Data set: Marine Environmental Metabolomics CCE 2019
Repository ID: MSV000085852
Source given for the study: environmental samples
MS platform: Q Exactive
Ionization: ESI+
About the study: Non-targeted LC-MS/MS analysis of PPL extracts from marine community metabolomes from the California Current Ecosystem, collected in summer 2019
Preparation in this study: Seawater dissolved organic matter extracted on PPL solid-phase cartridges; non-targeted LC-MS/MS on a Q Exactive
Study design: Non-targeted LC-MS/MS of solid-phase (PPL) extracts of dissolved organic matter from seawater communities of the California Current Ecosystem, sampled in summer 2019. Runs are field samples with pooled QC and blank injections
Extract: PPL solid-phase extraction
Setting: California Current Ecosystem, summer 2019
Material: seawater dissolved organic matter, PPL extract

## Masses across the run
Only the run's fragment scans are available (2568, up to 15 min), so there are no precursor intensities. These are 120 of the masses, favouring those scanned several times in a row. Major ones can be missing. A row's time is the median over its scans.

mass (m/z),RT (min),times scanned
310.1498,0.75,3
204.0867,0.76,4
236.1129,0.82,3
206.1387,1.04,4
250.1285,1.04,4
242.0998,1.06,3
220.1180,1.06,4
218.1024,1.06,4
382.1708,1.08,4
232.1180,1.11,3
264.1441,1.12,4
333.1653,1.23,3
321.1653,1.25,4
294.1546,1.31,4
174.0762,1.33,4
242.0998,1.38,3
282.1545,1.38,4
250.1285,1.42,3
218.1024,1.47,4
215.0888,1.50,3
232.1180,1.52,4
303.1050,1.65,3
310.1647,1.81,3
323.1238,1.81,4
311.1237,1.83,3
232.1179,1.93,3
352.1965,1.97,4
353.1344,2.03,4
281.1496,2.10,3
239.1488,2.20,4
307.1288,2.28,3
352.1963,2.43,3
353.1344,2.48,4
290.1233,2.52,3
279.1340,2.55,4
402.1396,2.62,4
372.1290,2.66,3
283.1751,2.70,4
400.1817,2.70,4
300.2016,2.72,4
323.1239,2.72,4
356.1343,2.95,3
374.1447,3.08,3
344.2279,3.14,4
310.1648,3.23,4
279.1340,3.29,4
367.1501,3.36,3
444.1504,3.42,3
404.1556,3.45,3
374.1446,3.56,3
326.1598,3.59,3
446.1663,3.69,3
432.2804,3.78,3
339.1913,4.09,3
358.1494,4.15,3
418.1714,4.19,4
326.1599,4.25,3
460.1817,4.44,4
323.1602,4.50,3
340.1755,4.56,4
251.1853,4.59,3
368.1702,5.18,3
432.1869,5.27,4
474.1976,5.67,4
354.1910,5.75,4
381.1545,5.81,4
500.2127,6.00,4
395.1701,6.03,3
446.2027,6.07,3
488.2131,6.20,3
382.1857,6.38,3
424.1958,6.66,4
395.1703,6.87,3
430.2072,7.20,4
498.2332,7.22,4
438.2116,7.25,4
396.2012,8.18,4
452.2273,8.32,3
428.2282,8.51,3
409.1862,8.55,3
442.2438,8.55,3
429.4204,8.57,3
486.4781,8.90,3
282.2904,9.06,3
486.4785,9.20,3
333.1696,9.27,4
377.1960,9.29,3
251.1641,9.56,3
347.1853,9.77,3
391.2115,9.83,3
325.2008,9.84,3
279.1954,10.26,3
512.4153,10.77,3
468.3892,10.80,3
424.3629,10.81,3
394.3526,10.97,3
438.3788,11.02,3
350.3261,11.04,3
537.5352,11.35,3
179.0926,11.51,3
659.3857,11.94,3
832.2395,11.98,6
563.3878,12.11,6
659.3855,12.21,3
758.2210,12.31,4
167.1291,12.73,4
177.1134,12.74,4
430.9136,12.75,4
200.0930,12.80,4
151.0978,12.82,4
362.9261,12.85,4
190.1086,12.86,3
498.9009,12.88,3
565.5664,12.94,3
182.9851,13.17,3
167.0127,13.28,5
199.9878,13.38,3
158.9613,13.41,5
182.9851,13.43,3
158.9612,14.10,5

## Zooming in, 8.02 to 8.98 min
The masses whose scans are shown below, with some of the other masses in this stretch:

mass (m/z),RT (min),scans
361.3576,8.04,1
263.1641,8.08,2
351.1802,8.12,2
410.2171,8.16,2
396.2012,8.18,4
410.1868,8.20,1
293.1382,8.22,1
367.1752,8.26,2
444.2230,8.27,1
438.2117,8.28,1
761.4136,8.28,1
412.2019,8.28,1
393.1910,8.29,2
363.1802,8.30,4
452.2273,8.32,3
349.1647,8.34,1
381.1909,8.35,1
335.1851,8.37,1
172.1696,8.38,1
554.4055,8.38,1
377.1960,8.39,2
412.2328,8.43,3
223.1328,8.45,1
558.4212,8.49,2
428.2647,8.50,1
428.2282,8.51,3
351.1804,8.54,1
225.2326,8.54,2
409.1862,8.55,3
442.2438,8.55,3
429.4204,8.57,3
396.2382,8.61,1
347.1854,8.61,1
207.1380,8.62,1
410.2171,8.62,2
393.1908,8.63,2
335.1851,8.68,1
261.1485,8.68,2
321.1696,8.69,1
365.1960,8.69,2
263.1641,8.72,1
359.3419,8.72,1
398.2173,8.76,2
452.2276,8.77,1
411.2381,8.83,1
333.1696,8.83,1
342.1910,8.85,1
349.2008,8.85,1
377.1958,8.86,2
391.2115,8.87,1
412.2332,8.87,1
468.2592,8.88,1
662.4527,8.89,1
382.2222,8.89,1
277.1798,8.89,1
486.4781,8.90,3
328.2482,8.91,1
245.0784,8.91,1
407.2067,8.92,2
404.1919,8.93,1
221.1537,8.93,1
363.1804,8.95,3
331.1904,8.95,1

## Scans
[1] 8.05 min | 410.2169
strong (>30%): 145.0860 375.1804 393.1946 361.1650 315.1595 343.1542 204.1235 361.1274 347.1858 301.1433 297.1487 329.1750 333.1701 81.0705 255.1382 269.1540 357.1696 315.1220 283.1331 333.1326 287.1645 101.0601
Fragments: 375.1804 C21H27O6+, 361.1650 C20H25O6+, 315.1595 C19H23O4+, 145.0860 C7H13O3+. The ion is C21H32NO7+.

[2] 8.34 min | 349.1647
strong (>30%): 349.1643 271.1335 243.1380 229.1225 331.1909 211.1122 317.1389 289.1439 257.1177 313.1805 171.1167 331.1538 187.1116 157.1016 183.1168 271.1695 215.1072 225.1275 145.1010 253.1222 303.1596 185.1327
Fragment formulas: 271.1335 C17H19O3+, 243.1380 C16H19O2+, 229.1225 C15H17O2+, 211.1122 C15H15O+. The ion is C19H25O6+.

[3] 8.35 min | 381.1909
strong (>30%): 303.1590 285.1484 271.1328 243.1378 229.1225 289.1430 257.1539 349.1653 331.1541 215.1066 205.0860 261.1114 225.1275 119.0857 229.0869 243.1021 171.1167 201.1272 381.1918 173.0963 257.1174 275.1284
Peaks explained: 303.1590 C18H23O4+, 285.1484 C18H21O3+, 271.1328 C17H19O3+. Likely formula C20H28O7 ([M+H]+, ion C20H29O7+).

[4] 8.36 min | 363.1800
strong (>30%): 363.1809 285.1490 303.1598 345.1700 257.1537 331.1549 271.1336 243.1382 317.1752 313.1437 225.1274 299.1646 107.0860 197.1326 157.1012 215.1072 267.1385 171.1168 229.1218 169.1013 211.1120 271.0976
Comes out with scan 3, and together they fit one molecule, C20H28O7, as [M+H]+ there and [M+H-H2O]+ here. The ion is then C20H27O6+.

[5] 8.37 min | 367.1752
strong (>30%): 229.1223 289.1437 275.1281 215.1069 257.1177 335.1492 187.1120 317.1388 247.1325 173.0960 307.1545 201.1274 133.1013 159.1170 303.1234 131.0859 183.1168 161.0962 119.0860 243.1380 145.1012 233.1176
Fragments: 289.1437 C17H21O4+, 275.1281 C16H19O4+, 229.1223 C15H17O2+. The ion is C19H27O7+.

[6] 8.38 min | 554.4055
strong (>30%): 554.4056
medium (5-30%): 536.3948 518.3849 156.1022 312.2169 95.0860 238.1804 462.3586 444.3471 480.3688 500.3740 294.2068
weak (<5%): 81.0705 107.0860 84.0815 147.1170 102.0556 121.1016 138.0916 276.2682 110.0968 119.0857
Assigned ions: 536.3948 C31H54NO6+, 518.3849 C31H52NO5+, 312.2169 C17H30NO4+, 156.1022 C8H14NO2+. Likely formula C31H55NO7 ([M+H]+, ion C31H56NO7+).

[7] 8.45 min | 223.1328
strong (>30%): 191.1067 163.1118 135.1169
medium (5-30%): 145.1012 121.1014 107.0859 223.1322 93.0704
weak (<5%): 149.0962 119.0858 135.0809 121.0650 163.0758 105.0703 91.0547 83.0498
Assigned product ions: 191.1067 C12H15O2+, 163.1118 C11H15O+, 145.1012 C11H13+, 135.1169 C10H15+, 121.1014 C9H13+, 107.0859 C8H11+. The ion is C13H19O3+.

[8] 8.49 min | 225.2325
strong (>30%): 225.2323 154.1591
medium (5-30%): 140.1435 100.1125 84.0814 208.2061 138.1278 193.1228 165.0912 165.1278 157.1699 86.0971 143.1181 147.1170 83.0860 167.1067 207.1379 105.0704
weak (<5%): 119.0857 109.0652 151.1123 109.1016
Fragments: 208.2061 C14H26N+, 154.1591 C10H20N+, 140.1435 C9H18N+, 138.1278 C9H16N+, 100.1125 C6H14N+, 84.0814 C5H10N+. Likely formula C14H28N2 ([M+H]+, ion C14H29N2+).

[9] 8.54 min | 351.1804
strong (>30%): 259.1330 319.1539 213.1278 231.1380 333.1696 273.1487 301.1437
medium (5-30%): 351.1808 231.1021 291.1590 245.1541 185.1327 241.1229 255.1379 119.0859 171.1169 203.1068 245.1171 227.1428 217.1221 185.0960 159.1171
Assigned product ions: 319.1539 C18H23O5+, 259.1330 C16H19O3+, 213.1278 C15H17O+. The ion is C19H27O6+.

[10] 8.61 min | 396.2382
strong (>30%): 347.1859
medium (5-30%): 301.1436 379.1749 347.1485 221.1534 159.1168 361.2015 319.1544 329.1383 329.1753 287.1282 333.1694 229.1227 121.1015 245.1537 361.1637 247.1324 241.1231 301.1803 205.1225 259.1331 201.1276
Assigned product ions: 347.1859 C20H27O5+, 301.1436 C18H21O4+, 221.1534 C14H21O2+, 159.1168 C12H15+. Likely formula C21H30O6 ([M+NH4]+, ion C21H34NO6+).

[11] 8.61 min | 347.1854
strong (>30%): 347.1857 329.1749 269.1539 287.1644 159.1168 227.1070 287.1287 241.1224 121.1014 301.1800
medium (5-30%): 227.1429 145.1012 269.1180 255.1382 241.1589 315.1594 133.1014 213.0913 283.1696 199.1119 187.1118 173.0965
Peaks explained: 329.1749 C20H25O4+, 287.1644 C18H23O3+, 287.1287 C17H19O4+, 269.1539 C18H21O2+, 227.1070 C15H15O2+, 159.1168 C12H15+. The ion is C20H27O5+.

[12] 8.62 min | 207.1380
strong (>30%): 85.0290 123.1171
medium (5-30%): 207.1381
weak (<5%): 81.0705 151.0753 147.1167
Fragments: 123.1171 C9H15+, 85.0290 C4H5O2+, 81.0705 C6H9+. The ion is C13H19O2+.

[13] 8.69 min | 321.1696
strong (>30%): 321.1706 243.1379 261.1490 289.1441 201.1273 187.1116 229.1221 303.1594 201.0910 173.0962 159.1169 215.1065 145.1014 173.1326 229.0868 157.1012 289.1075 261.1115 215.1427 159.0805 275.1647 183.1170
The ion is C18H25O5+.

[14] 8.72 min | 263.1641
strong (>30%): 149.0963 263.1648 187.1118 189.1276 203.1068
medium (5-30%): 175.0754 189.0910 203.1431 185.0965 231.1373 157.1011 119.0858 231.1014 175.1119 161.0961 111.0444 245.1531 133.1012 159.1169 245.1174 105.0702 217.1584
Likely formula C16H22O3 ([M+H]+, ion C16H23O3+).

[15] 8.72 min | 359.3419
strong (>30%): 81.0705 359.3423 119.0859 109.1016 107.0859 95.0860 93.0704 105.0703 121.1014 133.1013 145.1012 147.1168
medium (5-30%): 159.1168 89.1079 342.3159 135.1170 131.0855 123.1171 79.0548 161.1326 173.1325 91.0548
Assigned ions: 119.0859 C9H11+, 81.0705 C6H9+. Likely formula C24H42N2 ([M+H]+, ion C24H43N2+).

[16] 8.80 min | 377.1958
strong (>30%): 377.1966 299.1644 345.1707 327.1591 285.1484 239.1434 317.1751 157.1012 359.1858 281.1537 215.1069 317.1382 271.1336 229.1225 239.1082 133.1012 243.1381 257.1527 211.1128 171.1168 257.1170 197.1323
Assigned ions: 345.1707 C20H25O5+, 327.1591 C20H23O4+, 317.1751 C19H25O4+, 299.1644 C19H23O3+, 239.1434 C17H19O+, 157.1012 C12H13+. The ion is C21H29O6+. Possibly formed in the source.

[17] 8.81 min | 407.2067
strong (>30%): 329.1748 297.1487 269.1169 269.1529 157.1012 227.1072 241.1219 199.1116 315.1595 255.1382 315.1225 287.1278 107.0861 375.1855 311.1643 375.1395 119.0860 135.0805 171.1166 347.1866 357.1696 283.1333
Assigned product ions: 329.1748 C20H25O4+, 315.1595 C19H23O4+, 297.1487 C19H21O3+, 227.1072 C15H15O2+, 199.1116 C14H15O+, 157.1012 C12H13+. Likely formula C22H30O7 ([M+H]+, ion C22H31O7+).

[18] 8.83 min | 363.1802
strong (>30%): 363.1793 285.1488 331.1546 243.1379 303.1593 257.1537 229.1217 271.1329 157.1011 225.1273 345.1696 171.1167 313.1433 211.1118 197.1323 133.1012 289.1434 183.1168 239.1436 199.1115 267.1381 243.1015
Fragment formulas: 331.1546 C19H23O5+, 285.1488 C18H21O3+. The ion is C20H27O6+.

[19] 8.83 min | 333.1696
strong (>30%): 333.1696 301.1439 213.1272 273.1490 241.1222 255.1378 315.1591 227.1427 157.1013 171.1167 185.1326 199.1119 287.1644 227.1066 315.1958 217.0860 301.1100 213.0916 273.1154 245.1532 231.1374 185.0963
Assigned ions: 315.1591 C19H23O4+, 301.1439 C18H21O4+, 273.1490 C17H21O3+, 255.1378 C17H19O2+, 241.1222 C16H17O2+, 213.1272 C15H17O+. The ion is C19H25O5+.

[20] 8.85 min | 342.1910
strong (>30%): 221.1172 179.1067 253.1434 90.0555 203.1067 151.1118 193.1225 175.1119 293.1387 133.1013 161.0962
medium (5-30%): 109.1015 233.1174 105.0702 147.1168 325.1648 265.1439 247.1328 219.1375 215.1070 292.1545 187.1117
Fragments: 253.1434 C14H21O4+, 221.1172 C13H17O3+, 193.1225 C12H17O2+, 179.1067 C11H15O2+, 151.1118 C10H15O+, 90.0555 C3H8NO2+. The ion is C17H28NO6+.

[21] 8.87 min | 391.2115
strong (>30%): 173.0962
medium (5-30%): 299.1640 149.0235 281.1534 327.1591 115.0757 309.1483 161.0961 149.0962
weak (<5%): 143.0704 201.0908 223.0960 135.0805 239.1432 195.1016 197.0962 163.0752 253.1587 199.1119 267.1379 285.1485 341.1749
Fragments: 327.1591 C20H23O4+, 173.0962 C12H13O+, 161.0961 C11H13O+, 149.0962 C10H13O+, 149.0235 C8H5O3+, 115.0757 C6H11O2+. Likely formula C22H30O6 ([M+H]+, ion C22H31O6+).

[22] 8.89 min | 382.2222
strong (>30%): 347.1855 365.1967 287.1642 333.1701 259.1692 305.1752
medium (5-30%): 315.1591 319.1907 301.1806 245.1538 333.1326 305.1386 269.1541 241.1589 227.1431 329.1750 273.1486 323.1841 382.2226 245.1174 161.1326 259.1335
Peaks explained: 365.1967 C20H29O6+, 347.1855 C20H27O5+, 333.1701 C19H25O5+, 305.1752 C18H25O4+, 287.1642 C18H23O3+, 259.1692 C17H23O2+. Likely formula C20H28O6 ([M+NH4]+, ion C20H32NO6+).

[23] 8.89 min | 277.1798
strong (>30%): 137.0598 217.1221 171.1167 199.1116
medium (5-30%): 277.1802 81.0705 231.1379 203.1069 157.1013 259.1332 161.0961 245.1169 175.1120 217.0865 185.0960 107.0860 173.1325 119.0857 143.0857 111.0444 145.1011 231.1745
Assigned ions: 217.1221 C14H17O2+, 171.1167 C13H15+, 137.0598 C8H9O2+. The ion is C17H25O3+.

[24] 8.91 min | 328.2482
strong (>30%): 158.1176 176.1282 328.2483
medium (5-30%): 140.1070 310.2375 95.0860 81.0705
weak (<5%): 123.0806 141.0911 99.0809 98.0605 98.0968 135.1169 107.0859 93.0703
Peaks explained: 176.1282 C8H18NO3+, 158.1176 C8H16NO2+, 140.1070 C8H14NO+. [M+H]+ of C18H33NO4; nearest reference CC(C)CC1NC(=O)CCCCCCCC(C)OC(=O)CC1O, or a close isomer.

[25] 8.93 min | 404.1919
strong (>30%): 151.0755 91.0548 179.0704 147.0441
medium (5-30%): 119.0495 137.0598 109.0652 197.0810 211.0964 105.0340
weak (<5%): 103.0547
Peaks explained: 179.0704 C10H11O3+, 151.0755 C9H11O2+, 91.0548 C7H7+. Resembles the [M+NH4]+ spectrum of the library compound (COc1c(CCC(=O)O)cccc1OC1OC(CO)C(O)C(O)C1O, m/z 376.1602); the precursor differs by +C2H4. Formula C18H26O9, [M+NH4]+. Treat the relationship as a lead only.

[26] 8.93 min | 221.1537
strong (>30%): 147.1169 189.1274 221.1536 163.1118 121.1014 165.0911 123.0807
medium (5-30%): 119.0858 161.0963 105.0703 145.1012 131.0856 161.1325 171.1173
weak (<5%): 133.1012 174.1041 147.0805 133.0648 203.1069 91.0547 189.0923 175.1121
Assigned ions: 189.1274 C13H17O+, 165.0911 C10H13O2+, 163.1118 C11H15O+, 147.1169 C11H15+, 123.0807 C8H11O+, 121.1014 C9H13+. The ion is C14H21O2+.

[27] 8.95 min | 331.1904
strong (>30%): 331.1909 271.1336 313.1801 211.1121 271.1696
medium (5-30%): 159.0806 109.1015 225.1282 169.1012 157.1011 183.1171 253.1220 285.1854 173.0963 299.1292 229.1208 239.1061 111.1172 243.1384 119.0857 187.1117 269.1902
The ion is C20H27O4+.

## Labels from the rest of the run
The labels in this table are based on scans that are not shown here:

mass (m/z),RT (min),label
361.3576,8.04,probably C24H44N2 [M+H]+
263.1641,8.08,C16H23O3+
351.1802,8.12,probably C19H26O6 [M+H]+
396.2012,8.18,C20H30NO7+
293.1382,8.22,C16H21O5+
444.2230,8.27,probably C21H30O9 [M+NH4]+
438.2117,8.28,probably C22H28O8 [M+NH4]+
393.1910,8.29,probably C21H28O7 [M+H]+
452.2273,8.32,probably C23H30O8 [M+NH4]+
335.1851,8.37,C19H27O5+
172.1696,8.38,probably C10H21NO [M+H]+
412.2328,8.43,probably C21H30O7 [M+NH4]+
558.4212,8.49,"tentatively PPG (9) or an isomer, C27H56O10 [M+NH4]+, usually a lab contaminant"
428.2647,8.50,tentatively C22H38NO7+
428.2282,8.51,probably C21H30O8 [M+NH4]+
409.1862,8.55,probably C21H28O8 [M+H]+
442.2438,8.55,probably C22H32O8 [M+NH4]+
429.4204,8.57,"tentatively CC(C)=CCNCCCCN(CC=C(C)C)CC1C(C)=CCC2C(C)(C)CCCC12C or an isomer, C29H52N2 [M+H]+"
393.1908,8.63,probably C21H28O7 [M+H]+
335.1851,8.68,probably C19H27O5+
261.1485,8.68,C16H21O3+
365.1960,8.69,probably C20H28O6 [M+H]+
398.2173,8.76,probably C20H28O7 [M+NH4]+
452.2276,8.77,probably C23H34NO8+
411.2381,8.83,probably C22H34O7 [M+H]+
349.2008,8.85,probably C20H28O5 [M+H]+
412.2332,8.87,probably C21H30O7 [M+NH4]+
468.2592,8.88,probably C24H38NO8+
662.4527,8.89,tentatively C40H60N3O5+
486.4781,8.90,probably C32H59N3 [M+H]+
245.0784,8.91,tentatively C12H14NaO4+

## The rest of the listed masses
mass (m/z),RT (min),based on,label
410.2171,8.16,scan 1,C21H32NO7+
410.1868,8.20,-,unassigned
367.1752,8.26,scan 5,C19H27O7+
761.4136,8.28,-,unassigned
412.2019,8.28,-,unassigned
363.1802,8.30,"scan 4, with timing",probably [M+H-H2O]+ of the molecule that gives 381.1909 (C20H28O7)
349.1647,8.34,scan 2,C19H25O6+
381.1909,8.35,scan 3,probably C20H28O7 [M+H]+
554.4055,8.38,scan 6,probably C31H55NO7 [M+H]+
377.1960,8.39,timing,probably [M+H-H2O]+ of the molecule that gives 412.2328 (C21H30O7)
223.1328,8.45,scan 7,C13H19O3+
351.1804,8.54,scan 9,C19H27O6+
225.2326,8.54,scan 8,probably C14H28N2 [M+H]+
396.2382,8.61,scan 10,probably C21H30O6 [M+NH4]+
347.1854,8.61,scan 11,C20H27O5+
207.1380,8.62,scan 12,C13H19O2+
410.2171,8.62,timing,probably [M+NH4]+ of the molecule that gives 393.1908 (C21H28O7)
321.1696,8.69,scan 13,C18H25O5+
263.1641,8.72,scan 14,probably C16H22O3 [M+H]+
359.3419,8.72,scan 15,probably C24H42N2 [M+H]+
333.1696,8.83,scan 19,C19H25O5+
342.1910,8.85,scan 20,C17H28NO6+
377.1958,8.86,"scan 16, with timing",probably [M+H-H2O]+ of the molecule that gives 412.2332 (C21H30O7)
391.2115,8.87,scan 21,probably C22H30O6 [M+H]+
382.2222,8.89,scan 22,probably C20H28O6 [M+NH4]+
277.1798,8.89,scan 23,C17H25O3+
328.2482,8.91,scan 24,"tentatively CC(C)CC1NC(=O)CCCCCCCC(C)OC(=O)CC1O or an isomer, C18H33NO4 [M+H]+"
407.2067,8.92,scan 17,probably C22H30O7 [M+H]+
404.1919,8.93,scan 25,probably C18H26O9 [M+NH4]+
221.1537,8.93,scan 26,C14H21O2+
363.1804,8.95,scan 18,C20H27O6+
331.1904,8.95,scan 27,C20H27O4+

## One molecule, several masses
- At 8.35 min, 2 masses probably come from one molecule, C20H28O7: 381.1909 [M+H]+ and 363.1802 [M+H-H2O]+.
- At 8.43 min, 2 masses probably come from one molecule, C21H30O7: 412.2328 [M+NH4]+ and 377.1960 [M+H-H2O]+.
- At 8.63 min, 2 masses probably come from one molecule, C21H28O7: 393.1908 [M+H]+ and 410.2171 [M+NH4]+.
- At 8.87 min, 2 masses probably come from one molecule, C21H30O7: 412.2332 [M+NH4]+ and 377.1958 [M+H-H2O]+.